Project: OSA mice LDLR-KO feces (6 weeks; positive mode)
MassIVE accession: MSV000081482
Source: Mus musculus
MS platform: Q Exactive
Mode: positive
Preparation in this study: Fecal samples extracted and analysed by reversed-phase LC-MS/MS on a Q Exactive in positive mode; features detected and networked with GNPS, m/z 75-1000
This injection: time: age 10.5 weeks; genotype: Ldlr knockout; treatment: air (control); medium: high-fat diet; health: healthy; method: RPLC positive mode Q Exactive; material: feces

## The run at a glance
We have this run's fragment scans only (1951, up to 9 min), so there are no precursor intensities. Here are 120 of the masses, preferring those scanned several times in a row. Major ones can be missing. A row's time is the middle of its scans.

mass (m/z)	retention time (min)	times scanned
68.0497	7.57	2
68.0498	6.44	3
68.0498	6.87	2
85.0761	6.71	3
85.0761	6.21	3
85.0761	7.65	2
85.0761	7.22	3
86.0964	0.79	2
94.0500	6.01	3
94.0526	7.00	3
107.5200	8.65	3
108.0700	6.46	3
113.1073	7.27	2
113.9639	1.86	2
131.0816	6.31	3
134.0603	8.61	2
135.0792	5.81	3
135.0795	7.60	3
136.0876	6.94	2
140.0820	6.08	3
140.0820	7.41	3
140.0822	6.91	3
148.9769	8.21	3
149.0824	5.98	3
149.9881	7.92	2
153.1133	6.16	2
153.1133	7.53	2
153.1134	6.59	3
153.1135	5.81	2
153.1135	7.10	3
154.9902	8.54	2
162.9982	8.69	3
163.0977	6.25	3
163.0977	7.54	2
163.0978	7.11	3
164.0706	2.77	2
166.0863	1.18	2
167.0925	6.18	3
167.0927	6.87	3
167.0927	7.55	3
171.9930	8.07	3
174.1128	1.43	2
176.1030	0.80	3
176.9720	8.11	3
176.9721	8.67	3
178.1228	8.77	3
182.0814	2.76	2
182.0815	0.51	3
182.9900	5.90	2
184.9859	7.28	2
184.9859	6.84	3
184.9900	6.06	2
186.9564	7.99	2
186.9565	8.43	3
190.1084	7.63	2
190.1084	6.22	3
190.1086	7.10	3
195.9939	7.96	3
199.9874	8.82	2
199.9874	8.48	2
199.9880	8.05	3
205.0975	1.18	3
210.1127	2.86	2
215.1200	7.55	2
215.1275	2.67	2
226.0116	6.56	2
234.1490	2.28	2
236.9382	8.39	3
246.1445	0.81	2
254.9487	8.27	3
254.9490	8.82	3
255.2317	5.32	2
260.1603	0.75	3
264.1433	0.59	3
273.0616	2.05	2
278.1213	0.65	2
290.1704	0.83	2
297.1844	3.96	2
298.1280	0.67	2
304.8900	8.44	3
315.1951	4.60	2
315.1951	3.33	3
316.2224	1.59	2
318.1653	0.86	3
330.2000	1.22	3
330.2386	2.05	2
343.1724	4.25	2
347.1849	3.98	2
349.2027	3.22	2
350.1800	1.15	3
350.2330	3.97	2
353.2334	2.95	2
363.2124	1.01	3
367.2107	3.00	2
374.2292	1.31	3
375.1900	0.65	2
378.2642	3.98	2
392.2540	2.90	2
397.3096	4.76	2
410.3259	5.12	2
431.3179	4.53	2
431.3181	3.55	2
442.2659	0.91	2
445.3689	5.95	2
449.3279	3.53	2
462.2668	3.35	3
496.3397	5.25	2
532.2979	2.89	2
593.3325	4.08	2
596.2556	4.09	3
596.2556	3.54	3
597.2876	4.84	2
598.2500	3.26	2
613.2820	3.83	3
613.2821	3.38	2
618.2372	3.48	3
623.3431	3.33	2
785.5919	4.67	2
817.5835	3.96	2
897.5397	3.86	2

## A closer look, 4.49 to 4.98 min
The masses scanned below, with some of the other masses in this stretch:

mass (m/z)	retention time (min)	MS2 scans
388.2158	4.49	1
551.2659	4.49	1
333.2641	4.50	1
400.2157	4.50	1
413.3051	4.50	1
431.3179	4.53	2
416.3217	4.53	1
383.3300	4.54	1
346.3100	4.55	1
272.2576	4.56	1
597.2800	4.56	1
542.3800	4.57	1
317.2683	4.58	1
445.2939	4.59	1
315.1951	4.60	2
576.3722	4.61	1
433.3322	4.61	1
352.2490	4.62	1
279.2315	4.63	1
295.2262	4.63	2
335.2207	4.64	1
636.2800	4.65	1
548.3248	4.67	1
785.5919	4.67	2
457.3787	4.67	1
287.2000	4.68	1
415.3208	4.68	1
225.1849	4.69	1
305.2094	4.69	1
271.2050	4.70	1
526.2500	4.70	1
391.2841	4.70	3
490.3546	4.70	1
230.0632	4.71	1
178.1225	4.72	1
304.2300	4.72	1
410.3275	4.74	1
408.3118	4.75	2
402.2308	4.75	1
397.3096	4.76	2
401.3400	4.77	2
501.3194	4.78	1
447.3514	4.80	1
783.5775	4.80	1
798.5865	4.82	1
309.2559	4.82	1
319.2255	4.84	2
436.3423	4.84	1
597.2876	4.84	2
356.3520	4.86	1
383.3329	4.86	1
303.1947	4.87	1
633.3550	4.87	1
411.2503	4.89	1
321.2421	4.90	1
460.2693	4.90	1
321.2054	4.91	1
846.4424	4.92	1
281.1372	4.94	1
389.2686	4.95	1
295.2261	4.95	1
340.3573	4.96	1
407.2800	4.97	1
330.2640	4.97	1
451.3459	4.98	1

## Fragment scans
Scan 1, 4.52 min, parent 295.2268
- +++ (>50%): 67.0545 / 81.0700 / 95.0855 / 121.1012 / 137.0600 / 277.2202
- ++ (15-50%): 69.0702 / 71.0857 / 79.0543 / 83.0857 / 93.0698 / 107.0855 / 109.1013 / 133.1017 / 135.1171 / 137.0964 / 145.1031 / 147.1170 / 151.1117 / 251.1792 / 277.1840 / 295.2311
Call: Ion formula C18H31O3+; adduct and structure open. Confidence 1.00.
Fragment ions: 67.0545 C5H7+; 69.0702 C5H9+; 71.0857 C5H11+; 79.0543 C6H7+; 81.0700 C6H9+; 83.0857 C6H11+; 93.0698 C7H9+; 95.0855 C7H11+; 107.0855 C8H11+ (C10H20O3 lost); 109.1013 C8H13+ (C10H18O3 lost); 121.1012 C9H13+ (C9H18O3 lost); 133.1017 C10H13+ (C8H18O3 lost); 135.1171 C10H15+ (C8H16O3 lost); 137.0600 C8H9O2+ (C10H22O lost); 137.0964 C9H13O+ (C9H18O2 lost); 147.1170 C11H15+ (C7H16O3 lost); 151.1117 C10H15O+ (C8H16O2 lost)

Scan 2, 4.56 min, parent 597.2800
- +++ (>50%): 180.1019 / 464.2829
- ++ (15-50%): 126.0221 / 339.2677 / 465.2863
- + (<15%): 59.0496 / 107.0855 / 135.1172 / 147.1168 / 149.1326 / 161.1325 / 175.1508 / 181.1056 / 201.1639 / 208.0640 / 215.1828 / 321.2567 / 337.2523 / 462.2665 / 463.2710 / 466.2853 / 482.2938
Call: Low-mass fragments fit 161.1325 C12H17+, 147.1168 C11H15+, 135.1172 C10H15+, 107.0855 C8H11+, 59.0496 C3H7O+. No formula scored well. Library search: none.

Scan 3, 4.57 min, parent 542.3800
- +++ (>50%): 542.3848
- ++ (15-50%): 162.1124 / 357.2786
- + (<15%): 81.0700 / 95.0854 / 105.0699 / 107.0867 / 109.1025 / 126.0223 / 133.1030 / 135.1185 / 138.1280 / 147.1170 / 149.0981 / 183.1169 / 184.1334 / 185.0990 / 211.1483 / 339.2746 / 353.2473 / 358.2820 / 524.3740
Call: Low-mass fragments fit 147.1170 C11H15+, 138.1280 C9H16N+, 107.0867 C8H11+, 105.0699 C8H9+, 95.0854 C7H11+, 81.0700 C6H9+. No formula scored well. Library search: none.

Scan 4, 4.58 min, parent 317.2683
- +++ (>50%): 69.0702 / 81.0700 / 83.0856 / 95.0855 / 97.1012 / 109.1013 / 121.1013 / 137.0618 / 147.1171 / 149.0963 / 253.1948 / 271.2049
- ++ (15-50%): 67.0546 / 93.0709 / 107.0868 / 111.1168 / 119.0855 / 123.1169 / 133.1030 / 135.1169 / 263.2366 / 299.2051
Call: Likely formula C18H36O4 ([M+H]+, ion C18H37O4+). Confidence 0.99. Class: Fatty Acyls.
Fragment ions: 67.0546 C5H7+; 69.0702 C5H9+; 81.0700 C6H9+; 83.0856 C6H11+; 93.0709 C7H9+; 95.0855 C7H11+; 97.1012 C7H13+; 107.0868 C8H11+; 109.1013 C8H13+; 111.1168 C8H15+; 119.0855 C9H11+; 121.1013 C9H13+; 123.1169 C9H15+; 135.1169 C10H15+; 147.1171 C11H15+; 149.0963 C10H13O+; 263.2366 C18H31O+ (3 H2O lost)

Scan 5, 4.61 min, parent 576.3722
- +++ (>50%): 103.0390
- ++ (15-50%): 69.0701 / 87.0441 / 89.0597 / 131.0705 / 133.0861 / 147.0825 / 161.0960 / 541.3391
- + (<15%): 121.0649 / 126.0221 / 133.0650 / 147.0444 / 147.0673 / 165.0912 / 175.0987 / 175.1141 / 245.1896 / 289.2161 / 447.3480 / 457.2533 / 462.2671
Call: Likely formula C29H50O10 ([M+NH4]+, ion C29H54NO10+). Confidence 0.90.
Fragment ions: 69.0701 C5H9+; 87.0441 C4H7O2+; 89.0597 C4H9O2+; 103.0390 C4H7O3+; 121.0649 C8H9O+; 131.0705 C6H11O3+; 133.0650 C9H9O+; 133.0861 C6H13O3+; 147.0444 C9H7O2+; 161.0960 C11H13O+; 165.0912 C10H13O2+; 175.0987 C11H13NO+•; 245.1896 C17H25O+; 289.2161 C19H29O2+; 447.3480 C28H47O4+; 462.2671 C22H40NO9+ (C7H14O lost); 541.3391 C29H49O9+ (H2O + NH3 lost)

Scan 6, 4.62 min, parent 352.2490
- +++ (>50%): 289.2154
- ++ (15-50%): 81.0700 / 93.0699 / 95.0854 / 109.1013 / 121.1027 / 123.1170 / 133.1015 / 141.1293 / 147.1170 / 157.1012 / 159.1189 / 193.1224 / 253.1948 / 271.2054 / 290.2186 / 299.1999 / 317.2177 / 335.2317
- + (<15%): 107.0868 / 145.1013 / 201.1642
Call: Likely formula C20H30O4 ([M+NH4]+, ion C20H34NO4+). Confidence 0.96.
Fragment ions: 81.0700 C6H9+; 93.0699 C7H9+; 95.0854 C7H11+; 107.0868 C8H11+; 109.1013 C8H13+; 123.1170 C9H15+; 133.1015 C10H13+; 145.1013 C11H13+; 147.1170 C11H15+; 157.1012 C12H13+; 193.1224 C12H17O2+ (C8H17NO2 lost); 201.1642 C15H21+ (C5H13NO4 lost); 253.1948 C19H25+; 271.2054 C19H27O+; 289.2154 C19H29O2+ (CH5NO2 lost); 299.1999 C20H27O2+ (2 H2O + NH3 lost)

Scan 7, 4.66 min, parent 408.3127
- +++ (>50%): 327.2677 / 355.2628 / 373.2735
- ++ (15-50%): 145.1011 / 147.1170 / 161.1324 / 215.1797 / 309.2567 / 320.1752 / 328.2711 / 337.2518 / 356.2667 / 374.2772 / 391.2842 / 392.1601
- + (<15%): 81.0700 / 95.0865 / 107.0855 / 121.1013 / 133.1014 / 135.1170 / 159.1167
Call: Tentative: 12-Ketolithocholic acid (C24H38O4, [M+NH4]+), CC(CCC(=O)O)C1CCC2C3CCC4CC(O)CCC4(C)C3CC(=O)C12C, or a close isomer. Compound class: Steroids and steroid derivatives.
Fragment ions: 81.0700 C6H9+; 95.0865 C7H11+; 107.0855 C8H11+; 121.1013 C9H13+; 133.1014 C10H13+; 135.1170 C10H15+; 145.1011 C11H13+; 147.1170 C11H15+; 159.1167 C12H15+; 161.1324 C12H17+; 215.1797 C16H23+ (C8H19NO4 lost); 309.2567 C23H33+; 337.2518 C24H33O+; 355.2628 C24H35O2+ (2 H2O + NH3 lost); 373.2735 C24H37O3+ (H2O + NH3 lost); 391.2842 C24H39O4+ (NH3 lost)

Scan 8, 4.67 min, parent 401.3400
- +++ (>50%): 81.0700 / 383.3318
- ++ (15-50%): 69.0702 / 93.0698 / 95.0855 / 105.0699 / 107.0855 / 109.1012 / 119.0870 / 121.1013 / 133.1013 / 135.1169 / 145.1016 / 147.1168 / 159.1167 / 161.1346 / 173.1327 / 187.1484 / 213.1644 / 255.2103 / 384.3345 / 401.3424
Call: Tentative: 5beta-Cholestane-3alpha,7alpha,12alpha,26-tetrol (C27H48O4, [M+H-2H2O]+), CC(CO)CCCC(C)C1CCC2C3C(O)CC4CC(O)CCC4(C)C3CC(O)C12C, or a close isomer. Class: Steroids and steroid derivatives.
Fragment ions: 95.0855 C7H11+; 105.0699 C8H9+; 107.0855 C8H11+; 109.1012 C8H13+; 121.1013 C9H13+; 133.1013 C10H13+; 135.1169 C10H15+; 145.1016 C11H13+; 147.1168 C11H15+; 159.1167 C12H15+; 173.1327 C13H17+; 187.1484 C14H19+; 213.1644 C16H21+ (C11H24O2 lost); 255.2103 C19H27+ (C8H18O2 lost); 383.3318 C27H43O+ (H2O lost); 401.3424 C27H45O2+ (precursor)

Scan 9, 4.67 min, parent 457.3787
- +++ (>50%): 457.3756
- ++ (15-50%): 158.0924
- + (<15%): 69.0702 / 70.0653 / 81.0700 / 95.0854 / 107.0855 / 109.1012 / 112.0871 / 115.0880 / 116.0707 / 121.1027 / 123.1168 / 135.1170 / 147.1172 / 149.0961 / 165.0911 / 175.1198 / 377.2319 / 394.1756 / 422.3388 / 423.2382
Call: Likely formula C24H48N4O4 ([M+H]+, ion C24H49N4O4+). Confidence 0.98. Class: Carboxylic acids and derivatives.
Fragment ions: 69.0702 C5H9+; 70.0653 C4H8N+; 81.0700 C6H9+; 95.0854 C7H11+; 107.0855 C8H11+; 109.1012 C8H13+; 112.0871 C5H10N3+; 116.0707 C5H10NO2+; 123.1168 C9H15+; 135.1170 C10H15+; 147.1172 C11H15+; 149.0961 C10H13O+; 158.0924 C6H12N3O2+; 165.0911 C10H13O2+; 175.1198 C6H15N4O2+; 422.3388 C24H44N3O3+ (H2O + NH3 lost); 457.3756 C24H49N4O4+ (precursor)
Chance of each structure for C24H48N4O4 [M+H]+: CCCCCCCCCCCCCCCC(O)CC(=O)NC(CCCNC(=N)N)C(=O)O (in silico): 0.06; CCCCCCC(O)CCCCCCCCCCC(=O)NC(CCCNC(=N)N)C(=O)O (in silico): 0.05; other: 0.89

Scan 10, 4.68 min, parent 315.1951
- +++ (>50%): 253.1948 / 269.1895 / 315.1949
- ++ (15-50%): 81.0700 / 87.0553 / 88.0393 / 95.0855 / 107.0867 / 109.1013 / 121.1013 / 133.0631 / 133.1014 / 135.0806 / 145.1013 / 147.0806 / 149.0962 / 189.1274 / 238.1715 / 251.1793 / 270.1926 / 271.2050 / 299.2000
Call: Ion formula C20H27O3+; adduct and structure open. Confidence 1.00.
Fragment ions: 81.0700 C6H9+; 95.0855 C7H11+; 107.0867 C8H11+; 109.1013 C8H13+; 121.1013 C9H13+ (C11H14O3 lost); 133.1014 C10H13+ (C10H14O3 lost); 135.0806 C9H11O+ (C11H16O2 lost); 145.1013 C11H13+ (C9H14O3 lost); 147.0806 C10H11O+ (C10H16O2 lost); 149.0962 C10H13O+ (C10H14O2 lost); 189.1274 C13H17O+ (C7H10O2 lost); 238.1715 C18H22+•; 251.1793 C19H23+ (CH2O2 + H2O lost); 253.1948 C19H25+ (CH2O3 lost); 269.1895 C19H25O+ (CH2O2 lost); 271.2050 C19H27O+ (CO2 lost); 315.1949 C20H27O3+ (precursor)

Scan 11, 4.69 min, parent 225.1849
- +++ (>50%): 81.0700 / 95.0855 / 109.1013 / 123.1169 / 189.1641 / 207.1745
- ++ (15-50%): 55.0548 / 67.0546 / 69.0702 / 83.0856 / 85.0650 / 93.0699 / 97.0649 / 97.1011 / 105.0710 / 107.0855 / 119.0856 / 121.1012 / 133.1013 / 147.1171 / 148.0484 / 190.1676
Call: Ion formula C14H25O2+; adduct and structure open. Confidence 1.00.
Fragment ions: 55.0548 C4H7+ (C10H18O2 lost); 67.0546 C5H7+ (C9H18O2 lost); 69.0702 C5H9+ (C9H16O2 lost); 81.0700 C6H9+ (C8H16O2 lost); 83.0856 C6H11+ (C8H14O2 lost); 85.0650 C5H9O+ (C9H16O lost); 93.0699 C7H9+ (C7H16O2 lost); 95.0855 C7H11+ (C7H14O2 lost); 97.0649 C6H9O+ (C8H16O lost); 97.1011 C7H13+ (C7H12O2 lost); 105.0710 C8H9+; 107.0855 C8H11+ (C6H14O2 lost); 109.1013 C8H13+ (C6H12O2 lost); 119.0856 C9H11+; 121.1012 C9H13+ (C5H12O2 lost); 123.1169 C9H15+ (C5H10O2 lost); 147.1171 C11H15+; 189.1641 C14H21+ (2 H2O lost); 207.1745 C14H23O+ (H2O lost)

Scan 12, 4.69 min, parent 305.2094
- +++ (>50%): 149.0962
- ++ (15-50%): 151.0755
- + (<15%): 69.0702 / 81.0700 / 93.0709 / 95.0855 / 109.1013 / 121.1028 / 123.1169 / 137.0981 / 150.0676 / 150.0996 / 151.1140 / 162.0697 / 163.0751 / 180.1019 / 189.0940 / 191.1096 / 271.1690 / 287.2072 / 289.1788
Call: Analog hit: 5'-Carboxy-alpha-chromanol | Cc1c(C)c2c(c(C)c1O)CCC(C)(CCCC(C)C(=O)O)O2 | [M+H]+ | delta -15.9949 | -O. Ion C19H29O3+, neutral C19H28O3. The link is tentative.
Fragment ions: 69.0702 C5H9+; 81.0700 C6H9+; 93.0709 C7H9+; 95.0855 C7H11+; 109.1013 C8H13+ (C11H16O3 lost); 123.1169 C9H15+ (C10H14O3 lost); 149.0962 C10H13O+ (C9H16O2 lost)

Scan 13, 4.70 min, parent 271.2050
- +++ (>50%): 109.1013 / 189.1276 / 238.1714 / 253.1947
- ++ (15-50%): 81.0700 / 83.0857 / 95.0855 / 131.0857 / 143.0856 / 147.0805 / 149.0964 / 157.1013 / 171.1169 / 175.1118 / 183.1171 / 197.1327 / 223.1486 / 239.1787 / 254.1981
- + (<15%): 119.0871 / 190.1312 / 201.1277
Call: Ion formula C19H27O+; adduct and structure open. Confidence 1.00.
Fragment ions: 81.0700 C6H9+ (C13H18O lost); 83.0857 C6H11+ (C13H16O lost); 95.0855 C7H11+ (C12H16O lost); 109.1013 C8H13+ (C11H14O lost); 131.0857 C10H11+ (C9H16O lost); 143.0856 C11H11+ (C8H16O lost); 147.0805 C10H11O+ (C9H16 lost); 149.0964 C10H13O+ (C9H14 lost); 157.1013 C12H13+ (C7H14O lost); 171.1169 C13H15+ (C6H12O lost); 175.1118 C12H15O+ (C7H12 lost); 183.1171 C14H15+ (C5H12O lost); 189.1276 C13H17O+ (C6H10 lost); 197.1327 C15H17+ (C4H10O lost); 201.1277 C14H17O+ (C5H10 lost); 223.1486 C17H19+; 238.1714 C18H22+•; 239.1787 C18H23+ (CH4O lost); 253.1947 C19H25+ (H2O lost)

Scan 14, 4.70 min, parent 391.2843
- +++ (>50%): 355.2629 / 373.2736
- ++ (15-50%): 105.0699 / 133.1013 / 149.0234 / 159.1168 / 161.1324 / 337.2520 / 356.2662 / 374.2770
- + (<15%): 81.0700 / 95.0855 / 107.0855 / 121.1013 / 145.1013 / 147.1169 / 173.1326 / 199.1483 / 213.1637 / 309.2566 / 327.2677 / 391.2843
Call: Ion formula C24H39O4+; adduct and structure open. Confidence 1.00. Class: Steroids and steroid derivatives.
Fragment ions: 81.0700 C6H9+; 95.0855 C7H11+; 105.0699 C8H9+; 107.0855 C8H11+; 121.1013 C9H13+; 133.1013 C10H13+; 145.1013 C11H13+; 147.1169 C11H15+; 149.0234 C8H5O3+; 159.1168 C12H15+; 161.1324 C12H17+; 173.1326 C13H17+; 199.1483 C15H19+ (C9H20O4 lost); 213.1637 C16H21+ (C8H18O4 lost); 309.2566 C23H33+; 327.2677 C23H35O+ (CH2O2 + H2O lost); 337.2520 C24H33O+ (3 H2O lost); 355.2629 C24H35O2+ (2 H2O lost); 373.2736 C24H37O3+ (H2O lost); 391.2843 C24H39O4+ (precursor)

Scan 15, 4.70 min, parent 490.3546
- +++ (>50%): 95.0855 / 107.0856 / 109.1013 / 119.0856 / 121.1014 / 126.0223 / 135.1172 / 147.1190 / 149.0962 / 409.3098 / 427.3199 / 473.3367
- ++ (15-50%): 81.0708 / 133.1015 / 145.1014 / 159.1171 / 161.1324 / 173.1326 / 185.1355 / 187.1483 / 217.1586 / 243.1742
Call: Ion formula C29H48NO5+; adduct and structure open. This scan alone may not settle the call. Confidence 0.93.
Fragment ions: 81.0708 C6H9+; 95.0855 C7H11+; 107.0856 C8H11+; 109.1013 C8H13+; 119.0856 C9H11+; 121.1014 C9H13+; 133.1015 C10H13+; 135.1172 C10H15+; 145.1014 C11H13+; 149.0962 C10H13O+; 159.1171 C12H15+; 161.1324 C12H17+; 173.1326 C13H17+; 187.1483 C14H19+; 217.1586 C15H21O+; 243.1742 C17H23O+; 409.3098 C28H41O2+; 427.3199 C28H43O3+ (CH5NO2 lost)

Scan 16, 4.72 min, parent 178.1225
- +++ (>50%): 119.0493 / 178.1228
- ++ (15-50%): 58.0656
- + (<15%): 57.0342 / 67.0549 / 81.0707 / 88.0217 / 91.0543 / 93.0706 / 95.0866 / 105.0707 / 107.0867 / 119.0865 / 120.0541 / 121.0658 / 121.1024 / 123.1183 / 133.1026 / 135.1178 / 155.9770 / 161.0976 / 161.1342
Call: Ion formula C11H16NO+; adduct and structure open. Confidence 1.00.
Fragment ions: 58.0656 C3H8N+ (C8H8O lost); 81.0707 C6H9+ (C5H7NO lost); 91.0543 C7H7+ (C4H9NO lost); 95.0866 C7H11+ (C4H5NO lost); 119.0493 C8H7O+ (C3H9N lost); 178.1228 C11H16NO+ (precursor)
Chance of each structure for C11H16NO [M]+: (3-formylphenyl)methyl-trimethylazanium, C[N+](C)(C)Cc1cccc(C=O)c1: 0.23; (2-formylphenyl)methyl-trimethylazanium, C[N+](C)(C)Cc1ccccc1C=O: 0.23; trimethyl(phenacyl)azanium, C[N+](C)(C)CC(=O)c1ccccc1: 0.16; (4-formylphenyl)methyl-trimethylazanium, C[N+](C)(C)Cc1ccc(C=O)cc1: 0.04; other: 0.34

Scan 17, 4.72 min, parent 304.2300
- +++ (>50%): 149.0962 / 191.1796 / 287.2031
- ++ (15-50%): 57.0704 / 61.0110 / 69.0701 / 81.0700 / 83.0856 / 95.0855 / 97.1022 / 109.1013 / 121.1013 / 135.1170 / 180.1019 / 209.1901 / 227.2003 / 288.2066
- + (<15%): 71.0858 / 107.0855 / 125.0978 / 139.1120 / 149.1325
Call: Ion formula C16H34NO2S+; adduct and structure open. Confidence 0.92.
Fragment ions: 57.0704 C4H9+; 61.0110 C2H5S+; 69.0701 C5H9+; 71.0858 C5H11+; 81.0700 C6H9+; 83.0856 C6H11+; 95.0855 C7H11+; 97.1022 C7H13+; 107.0855 C8H11+; 109.1013 C8H13+; 121.1013 C9H13+; 135.1170 C10H15+; 139.1120 C9H15O+; 149.0962 C10H13O+; 149.1325 C11H17+; 191.1796 C14H23+; 209.1901 C14H25O+; 227.2003 C14H27O2+ (C2H7NS lost); 287.2031 C16H31O2S+ (NH3 lost)

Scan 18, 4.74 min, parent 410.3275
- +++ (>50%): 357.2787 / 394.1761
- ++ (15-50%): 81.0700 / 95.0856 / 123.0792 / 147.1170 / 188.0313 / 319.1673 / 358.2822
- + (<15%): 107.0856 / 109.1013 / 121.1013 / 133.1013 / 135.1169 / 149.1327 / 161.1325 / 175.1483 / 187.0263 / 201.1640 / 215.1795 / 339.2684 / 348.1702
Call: [M+NH4]+ of C24H40O4; a weak lead is ChenoDeoxyCholic acid, CC(CCC(=O)O)C1CCC2C3C(O)CC4CC(O)CCC4(C)C3CCC12C or something close to it. Confidence 0.66. Class: Steroids and steroid derivatives.
Fragment ions: 81.0700 C6H9+; 95.0856 C7H11+; 107.0856 C8H11+; 109.1013 C8H13+; 121.1013 C9H13+; 133.1013 C10H13+; 135.1169 C10H15+; 147.1170 C11H15+; 149.1327 C11H17+; 161.1325 C12H17+; 175.1483 C13H19+; 201.1640 C15H21+; 215.1795 C16H23+; 339.2684 C24H35O+; 357.2787 C24H37O2+ (2 H2O + NH3 lost)

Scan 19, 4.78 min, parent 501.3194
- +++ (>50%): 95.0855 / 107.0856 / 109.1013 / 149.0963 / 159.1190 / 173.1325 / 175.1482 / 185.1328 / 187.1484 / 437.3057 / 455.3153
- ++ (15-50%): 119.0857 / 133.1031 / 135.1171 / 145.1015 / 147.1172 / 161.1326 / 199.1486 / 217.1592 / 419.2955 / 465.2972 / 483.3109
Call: Likely formula C30H44O6 ([M+H]+, ion C30H45O6+). Confidence 0.95. Class: Prenol lipids.
Fragment ions: 95.0855 C7H11+; 107.0856 C8H11+; 109.1013 C8H13+; 119.0857 C9H11+; 135.1171 C10H15+; 145.1015 C11H13+; 147.1172 C11H15+; 149.0963 C10H13O+; 161.1326 C12H17+; 173.1325 C13H17+; 175.1482 C13H19+; 185.1328 C14H17+; 187.1484 C14H19+; 199.1486 C15H19+; 217.1592 C15H21O+; 419.2955 C29H39O2+; 437.3057 C29H41O3+ (CH2O2 + H2O lost); 455.3153 C29H43O4+ (CH2O2 lost); 465.2972 C30H41O4+ (2 H2O lost); 483.3109 C30H43O5+ (H2O lost)
Chance of each structure for C30H44O6 [M+H]+: Diospyric acid a, C=C1CCC2(C(=O)O)CCC3(C)C(=CCC4C5(C)CCC(O)C(C)(C(=O)O)C5CCC43C)C2C1(C)O: 0.08; CC1=C(C)C2C3=CCC4C5(C)CC(O)C(O)C(C)(C(=O)O)C5CCC4(C)C3(C)CCC2C(C(=O)O)C1: 0.04; CC1CC(=O)C2(C)CCC3(C)C(=C(O)C(=O)C4C5(C)CCC(O)C(C)(C(=O)O)C5CCC43C)C2C1C: 0.04; CC1(C)C=C2C3=CCC4C5(C)CC(O)C(O)C(C)(C(=O)O)C5CCC4(C)C3(C)CCC2(C(=O)O)CC1: 0.03; other: 0.81

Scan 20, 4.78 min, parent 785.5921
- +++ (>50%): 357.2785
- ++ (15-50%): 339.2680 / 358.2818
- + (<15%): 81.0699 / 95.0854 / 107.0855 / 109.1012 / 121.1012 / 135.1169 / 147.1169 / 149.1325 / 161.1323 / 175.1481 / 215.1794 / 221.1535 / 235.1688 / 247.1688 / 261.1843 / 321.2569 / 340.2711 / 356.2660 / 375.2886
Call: Elutes with scan 18, and the two masses fit one molecule, C24H40O4, as [M+NH4]+ there and [2M+H]+ here. The ion is then C48H81O8+.
Fragment ions: 81.0699 C6H9+; 95.0854 C7H11+; 107.0855 C8H11+; 109.1012 C8H13+; 121.1012 C9H13+; 135.1169 C10H15+; 147.1169 C11H15+; 149.1325 C11H17+; 161.1323 C12H17+; 175.1481 C13H19+; 215.1794 C16H23+; 221.1535 C14H21O2+; 235.1688 C15H23O2+; 247.1688 C16H23O2+; 261.1843 C17H25O2+; 321.2569 C24H33+; 339.2680 C24H35O+; 357.2785 C24H37O2+; 375.2886 C24H39O3+

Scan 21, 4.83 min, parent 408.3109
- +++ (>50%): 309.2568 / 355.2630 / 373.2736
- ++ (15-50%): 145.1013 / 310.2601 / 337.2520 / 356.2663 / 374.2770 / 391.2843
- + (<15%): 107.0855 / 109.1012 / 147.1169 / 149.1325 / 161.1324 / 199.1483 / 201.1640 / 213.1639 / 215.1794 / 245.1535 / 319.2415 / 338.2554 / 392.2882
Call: [M+NH4]+ of C24H38O4. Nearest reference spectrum 12-Ketolithocholic acid, CC(CCC(=O)O)C1CCC2C3CCC4CC(O)CCC4(C)C3CC(=O)C12C; the fit is partial, so an isomer is as likely. (Steroids and steroid derivatives).
Fragment ions: 107.0855 C8H11+; 109.1012 C8H13+; 145.1013 C11H13+; 147.1169 C11H15+; 149.1325 C11H17+; 161.1324 C12H17+; 199.1483 C15H19+; 201.1640 C15H21+; 213.1639 C16H21+; 215.1794 C16H23+ (C8H19NO4 lost); 309.2568 C23H33+; 337.2520 C24H33O+; 355.2630 C24H35O2+ (2 H2O + NH3 lost); 373.2736 C24H37O3+ (H2O + NH3 lost); 391.2843 C24H39O4+ (NH3 lost)

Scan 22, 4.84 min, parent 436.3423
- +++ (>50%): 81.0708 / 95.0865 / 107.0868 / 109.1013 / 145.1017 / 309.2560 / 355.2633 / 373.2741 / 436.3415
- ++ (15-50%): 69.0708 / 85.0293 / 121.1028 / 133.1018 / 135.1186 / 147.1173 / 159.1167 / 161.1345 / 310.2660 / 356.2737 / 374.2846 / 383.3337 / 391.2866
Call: Ion formula C26H46NO4+; adduct and structure open. Confidence 0.91. Class: Steroids and steroid derivatives.
Fragment ions: 69.0708 C5H9+; 81.0708 C6H9+; 85.0293 C4H5O2+; 95.0865 C7H11+; 107.0868 C8H11+; 109.1013 C8H13+; 133.1018 C10H13+; 145.1017 C11H13+; 147.1173 C11H15+; 159.1167 C12H15+; 309.2560 C23H33+; 310.2660 C23H34+•; 355.2633 C24H35O2+; 356.2737 C24H36O2+•; 373.2741 C24H37O3+; 391.2866 C24H39O4+ (C2H7N lost); 436.3415 C26H46NO4+ (precursor)

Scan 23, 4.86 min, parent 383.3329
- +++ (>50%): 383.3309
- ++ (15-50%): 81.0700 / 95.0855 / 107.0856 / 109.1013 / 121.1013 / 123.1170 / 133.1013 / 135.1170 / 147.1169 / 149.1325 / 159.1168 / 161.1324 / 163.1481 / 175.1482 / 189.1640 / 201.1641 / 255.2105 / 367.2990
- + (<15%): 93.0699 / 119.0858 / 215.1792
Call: Ion formula C27H43O+; adduct and structure open. Confidence 0.97. Class: Steroids and steroid derivatives.
Fragment ions: 81.0700 C6H9+; 93.0699 C7H9+; 95.0855 C7H11+; 107.0856 C8H11+; 109.1013 C8H13+; 119.0858 C9H11+; 121.1013 C9H13+; 123.1170 C9H15+; 133.1013 C10H13+; 135.1170 C10H15+; 147.1169 C11H15+; 149.1325 C11H17+; 159.1168 C12H15+; 161.1324 C12H17+; 163.1481 C12H19+; 175.1482 C13H19+; 189.1640 C14H21+ (C13H22O lost); 201.1641 C15H21+ (C12H22O lost); 215.1792 C16H23+ (C11H20O lost); 255.2105 C19H27+ (C8H16O lost); 367.2990 C26H39O+ (CH4 lost); 383.3309 C27H43O+ (precursor)

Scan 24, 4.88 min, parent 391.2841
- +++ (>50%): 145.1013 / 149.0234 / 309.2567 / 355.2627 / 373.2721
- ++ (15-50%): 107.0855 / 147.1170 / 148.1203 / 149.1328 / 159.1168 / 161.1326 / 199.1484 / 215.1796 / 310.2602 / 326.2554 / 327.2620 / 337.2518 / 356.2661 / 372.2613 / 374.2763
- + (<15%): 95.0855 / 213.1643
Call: [M+H]+ of C24H38O4. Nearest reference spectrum 12-Ketolithocholic acid, CC(CCC(=O)O)C1CCC2C3CCC4CC(O)CCC4(C)C3CC(=O)C12C; the fit is partial, so an isomer is as likely. Compound class: Lipids and lipid-like molecules > Steroids and steroid derivatives.
Fragment ions: 95.0855 C7H11+; 107.0855 C8H11+; 145.1013 C11H13+; 147.1170 C11H15+; 149.1328 C11H17+; 159.1168 C12H15+; 161.1326 C12H17+; 199.1484 C15H19+ (C9H20O4 lost); 213.1643 C16H21+ (C8H18O4 lost); 215.1796 C16H23+ (C8H16O4 lost); 309.2567 C23H33+; 337.2518 C24H33O+ (3 H2O lost); 355.2627 C24H35O2+ (2 H2O lost); 373.2721 C24H37O3+ (H2O lost)

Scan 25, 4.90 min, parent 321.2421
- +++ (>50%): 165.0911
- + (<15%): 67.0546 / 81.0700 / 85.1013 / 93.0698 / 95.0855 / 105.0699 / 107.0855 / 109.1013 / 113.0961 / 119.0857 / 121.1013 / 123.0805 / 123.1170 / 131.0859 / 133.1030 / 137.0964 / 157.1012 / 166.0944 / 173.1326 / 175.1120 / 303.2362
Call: Ion formula C20H33O3+; adduct and structure open. Confidence 1.00.
Fragment ions: 67.0546 C5H7+; 81.0700 C6H9+; 95.0855 C7H11+; 113.0961 C7H13O+; 123.0805 C8H11O+ (C12H22O2 lost); 165.0911 C10H13O2+ (C10H20O lost)

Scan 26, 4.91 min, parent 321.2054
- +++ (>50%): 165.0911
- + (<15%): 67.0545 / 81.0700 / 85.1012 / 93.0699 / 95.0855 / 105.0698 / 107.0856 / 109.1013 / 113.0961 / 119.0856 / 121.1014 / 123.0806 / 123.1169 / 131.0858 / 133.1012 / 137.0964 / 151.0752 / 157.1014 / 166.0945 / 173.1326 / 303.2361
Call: Neutral formula C19H28O4 ([M+H]+); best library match 5'-Carboxy-alpha-chromanol, SMILES C1Cc2c(C)c(O)c(C)c(C)c2OC1(C)CCCC(C)C(=O)O. Compound class: Organoheterocyclic compounds / Benzopyrans.
Fragment ions: 67.0545 C5H7+; 81.0700 C6H9+; 85.1012 C6H13+; 93.0699 C7H9+; 95.0855 C7H11+; 105.0698 C8H9+; 107.0856 C8H11+; 109.1013 C8H13+; 113.0961 C7H13O+; 119.0856 C9H11+; 121.1014 C9H13+; 123.0806 C8H11O+ (C11H18O3 lost); 123.1169 C9H15+ (C10H14O4 lost); 131.0858 C10H11+ (C9H18O4 lost); 133.1012 C10H13+ (C9H16O4 lost); 137.0964 C9H13O+ (C10H16O3 lost); 151.0752 C9H11O2+ (C10H18O2 lost); 157.1014 C12H13+ (C7H16O4 lost); 165.0911 C10H13O2+ (C9H16O2 lost); 173.1326 C13H17+ (C6H12O4 lost)

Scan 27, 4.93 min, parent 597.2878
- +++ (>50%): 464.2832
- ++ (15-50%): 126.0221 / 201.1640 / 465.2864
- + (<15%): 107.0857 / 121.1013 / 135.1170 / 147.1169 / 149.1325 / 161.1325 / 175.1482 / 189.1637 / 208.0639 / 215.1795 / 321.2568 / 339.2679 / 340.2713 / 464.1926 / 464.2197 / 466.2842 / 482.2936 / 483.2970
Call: Taurochenodeoxycholic acid 3-sulfate, CC(CCC(=O)NCCS(=O)(=O)O)C1CCC2C3C(O)CC4CC(OS(=O)(=O)O)CCC4(C)C3CCC12C or a close isomer (C26H45NO9S2, [M+NH4]+). Confidence 0.91. Class: Steroids and steroid derivatives.
Fragment ions: 121.1013 C9H13+; 126.0221 C2H8NO3S+; 135.1170 C10H15+; 147.1169 C11H15+; 149.1325 C11H17+; 161.1325 C12H17+; 175.1482 C13H19+; 189.1637 C14H21+; 201.1640 C15H21+; 208.0639 C7H14NO4S+; 215.1795 C16H23+; 339.2679 C24H35O+; 466.2842 C22H44NO7S+ (C4H5NO2S lost); 482.2936 C23H48NO5S2+ (C3HNO4 lost)
Chance of each structure for C26H45NO9S2 [M+NH4]+: Taurochenodeoxycholic acid 3-sulfate, CC(CCC(=O)NCCS(=O)(=O)O)C1CCC2C3C(O)CC4CC(OS(=O)(=O)O)CCC4(C)C3CCC12C: 0.38; Taurochenodeoxycholic acid 7-sulfate, CC(CCC(=O)NCCS(=O)(=O)O)C1CCC2C3C(OS(=O)(=O)O)CC4CC(O)CCC4(C)C3CCC12C: 0.12; taurodeoxycholic acid 3-sulfate, CC(CCC(=O)NCCS(=O)(=O)O)C1CCC2C3CCC4CC(OS(=O)(=O)O)CCC4(C)C3CC(O)C12C: 0.09; other: 0.41

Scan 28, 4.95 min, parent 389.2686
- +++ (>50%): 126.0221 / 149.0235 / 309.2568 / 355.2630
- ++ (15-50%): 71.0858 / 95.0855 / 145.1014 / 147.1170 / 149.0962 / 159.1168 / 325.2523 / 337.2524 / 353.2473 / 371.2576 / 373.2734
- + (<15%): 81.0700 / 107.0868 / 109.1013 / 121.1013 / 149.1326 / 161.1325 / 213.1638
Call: Ion formula C24H37O4+; adduct and structure open. Confidence 1.00. Class: Steroids and steroid derivatives.
Fragment ions: 71.0858 C5H11+; 81.0700 C6H9+; 95.0855 C7H11+; 109.1013 C8H13+; 121.1013 C9H13+; 145.1014 C11H13+; 147.1170 C11H15+; 149.0235 C8H5O3+; 149.0962 C10H13O+; 149.1326 C11H17+; 159.1168 C12H15+; 161.1325 C12H17+; 213.1638 C16H21+ (C8H16O4 lost); 309.2568 C23H33+ (CH4O4 lost); 325.2523 C23H33O+ (CH2O2 + H2O lost); 353.2473 C24H33O2+ (2 H2O lost); 371.2576 C24H35O3+ (H2O lost)

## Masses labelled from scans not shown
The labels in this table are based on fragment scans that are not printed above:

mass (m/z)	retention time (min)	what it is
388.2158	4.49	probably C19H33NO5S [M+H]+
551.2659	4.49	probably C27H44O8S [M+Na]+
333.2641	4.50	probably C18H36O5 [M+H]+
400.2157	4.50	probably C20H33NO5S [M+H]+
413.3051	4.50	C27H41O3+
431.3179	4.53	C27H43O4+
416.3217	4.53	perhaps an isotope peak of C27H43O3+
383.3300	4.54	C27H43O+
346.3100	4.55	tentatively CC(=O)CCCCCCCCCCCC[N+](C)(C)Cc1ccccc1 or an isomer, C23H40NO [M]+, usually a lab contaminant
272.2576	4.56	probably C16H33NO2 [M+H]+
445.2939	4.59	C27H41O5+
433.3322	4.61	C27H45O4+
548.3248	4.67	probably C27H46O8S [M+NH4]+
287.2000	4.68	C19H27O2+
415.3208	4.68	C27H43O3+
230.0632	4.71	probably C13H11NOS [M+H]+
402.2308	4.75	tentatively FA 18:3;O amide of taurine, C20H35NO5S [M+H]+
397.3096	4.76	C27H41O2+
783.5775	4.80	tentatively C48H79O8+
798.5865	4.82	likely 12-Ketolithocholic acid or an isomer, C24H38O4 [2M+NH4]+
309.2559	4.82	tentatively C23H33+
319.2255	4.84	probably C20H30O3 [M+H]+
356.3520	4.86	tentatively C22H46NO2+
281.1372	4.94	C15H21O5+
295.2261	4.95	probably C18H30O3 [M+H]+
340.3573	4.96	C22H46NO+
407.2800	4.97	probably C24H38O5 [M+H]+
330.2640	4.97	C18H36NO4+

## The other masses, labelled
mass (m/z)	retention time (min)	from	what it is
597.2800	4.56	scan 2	no label
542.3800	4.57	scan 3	no label
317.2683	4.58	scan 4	probably C18H36O4 [M+H]+
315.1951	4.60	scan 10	C20H27O3+
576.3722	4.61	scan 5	probably C29H50O10 [M+NH4]+
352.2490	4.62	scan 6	probably C20H30O4 [M+NH4]+
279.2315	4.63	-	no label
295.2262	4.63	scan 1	C18H31O3+
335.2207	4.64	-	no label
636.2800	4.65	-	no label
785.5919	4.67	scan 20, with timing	probably [2M+H]+ of the molecule that gives 410.3275 (tentatively ChenoDeoxyCholic acid or an isomer)
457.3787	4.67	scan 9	probably C24H48N4O4 [M+H]+
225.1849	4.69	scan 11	C14H25O2+
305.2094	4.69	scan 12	probably C19H28O3 [M+H]+
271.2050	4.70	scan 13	C19H27O+
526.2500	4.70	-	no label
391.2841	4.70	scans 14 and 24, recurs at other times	tentatively 12-Ketolithocholic acid or an isomer, C24H38O4 [M+H]+ (perhaps background, or a peak's tail)
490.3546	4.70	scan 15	probably C29H48NO5+
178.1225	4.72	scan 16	C11H16NO+
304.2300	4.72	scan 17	C16H34NO2S+
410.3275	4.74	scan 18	tentatively ChenoDeoxyCholic acid or an isomer, C24H40O4 [M+NH4]+
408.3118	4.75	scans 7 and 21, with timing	probably [M+NH4]+ of the molecule that gives 798.5865 (likely 12-Ketolithocholic acid or an isomer)
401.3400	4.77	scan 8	tentatively 5beta-Cholestane-3alpha,7alpha,12alpha,26-tetrol or an isomer, C27H48O4 [M+H-2H2O]+
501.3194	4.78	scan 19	probably C30H44O6 [M+H]+
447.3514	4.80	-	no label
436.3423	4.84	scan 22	C26H46NO4+
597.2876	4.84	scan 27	Taurochenodeoxycholic acid 3-sulfate or an isomer, C26H45NO9S2 [M+NH4]+
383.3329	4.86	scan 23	C27H43O+
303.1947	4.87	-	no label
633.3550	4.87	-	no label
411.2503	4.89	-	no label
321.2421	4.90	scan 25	C20H33O3+
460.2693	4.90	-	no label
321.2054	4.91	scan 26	putatively 5'-Carboxy-alpha-chromanol, C19H28O4 [M+H]+
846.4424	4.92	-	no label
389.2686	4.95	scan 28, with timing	probably [M+H-H2O]+ of the molecule that gives 407.2800 (C24H38O5)
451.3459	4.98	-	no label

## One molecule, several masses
- At 4.74 min, 2 masses probably come from one molecule, tentatively ChenoDeoxyCholic acid or an isomer (C24H40O4): 410.3275 [M+NH4]+ and 785.5919 [2M+H]+.
- At 4.82 min, 2 masses probably come from one molecule, likely 12-Ketolithocholic acid or an isomer (C24H38O4): 798.5865 [2M+NH4]+ and 408.3118 [M+NH4]+.
- At 4.97 min, 2 masses probably come from one molecule, C24H38O5: 407.2800 [M+H]+ and 389.2686 [M+H-H2O]+.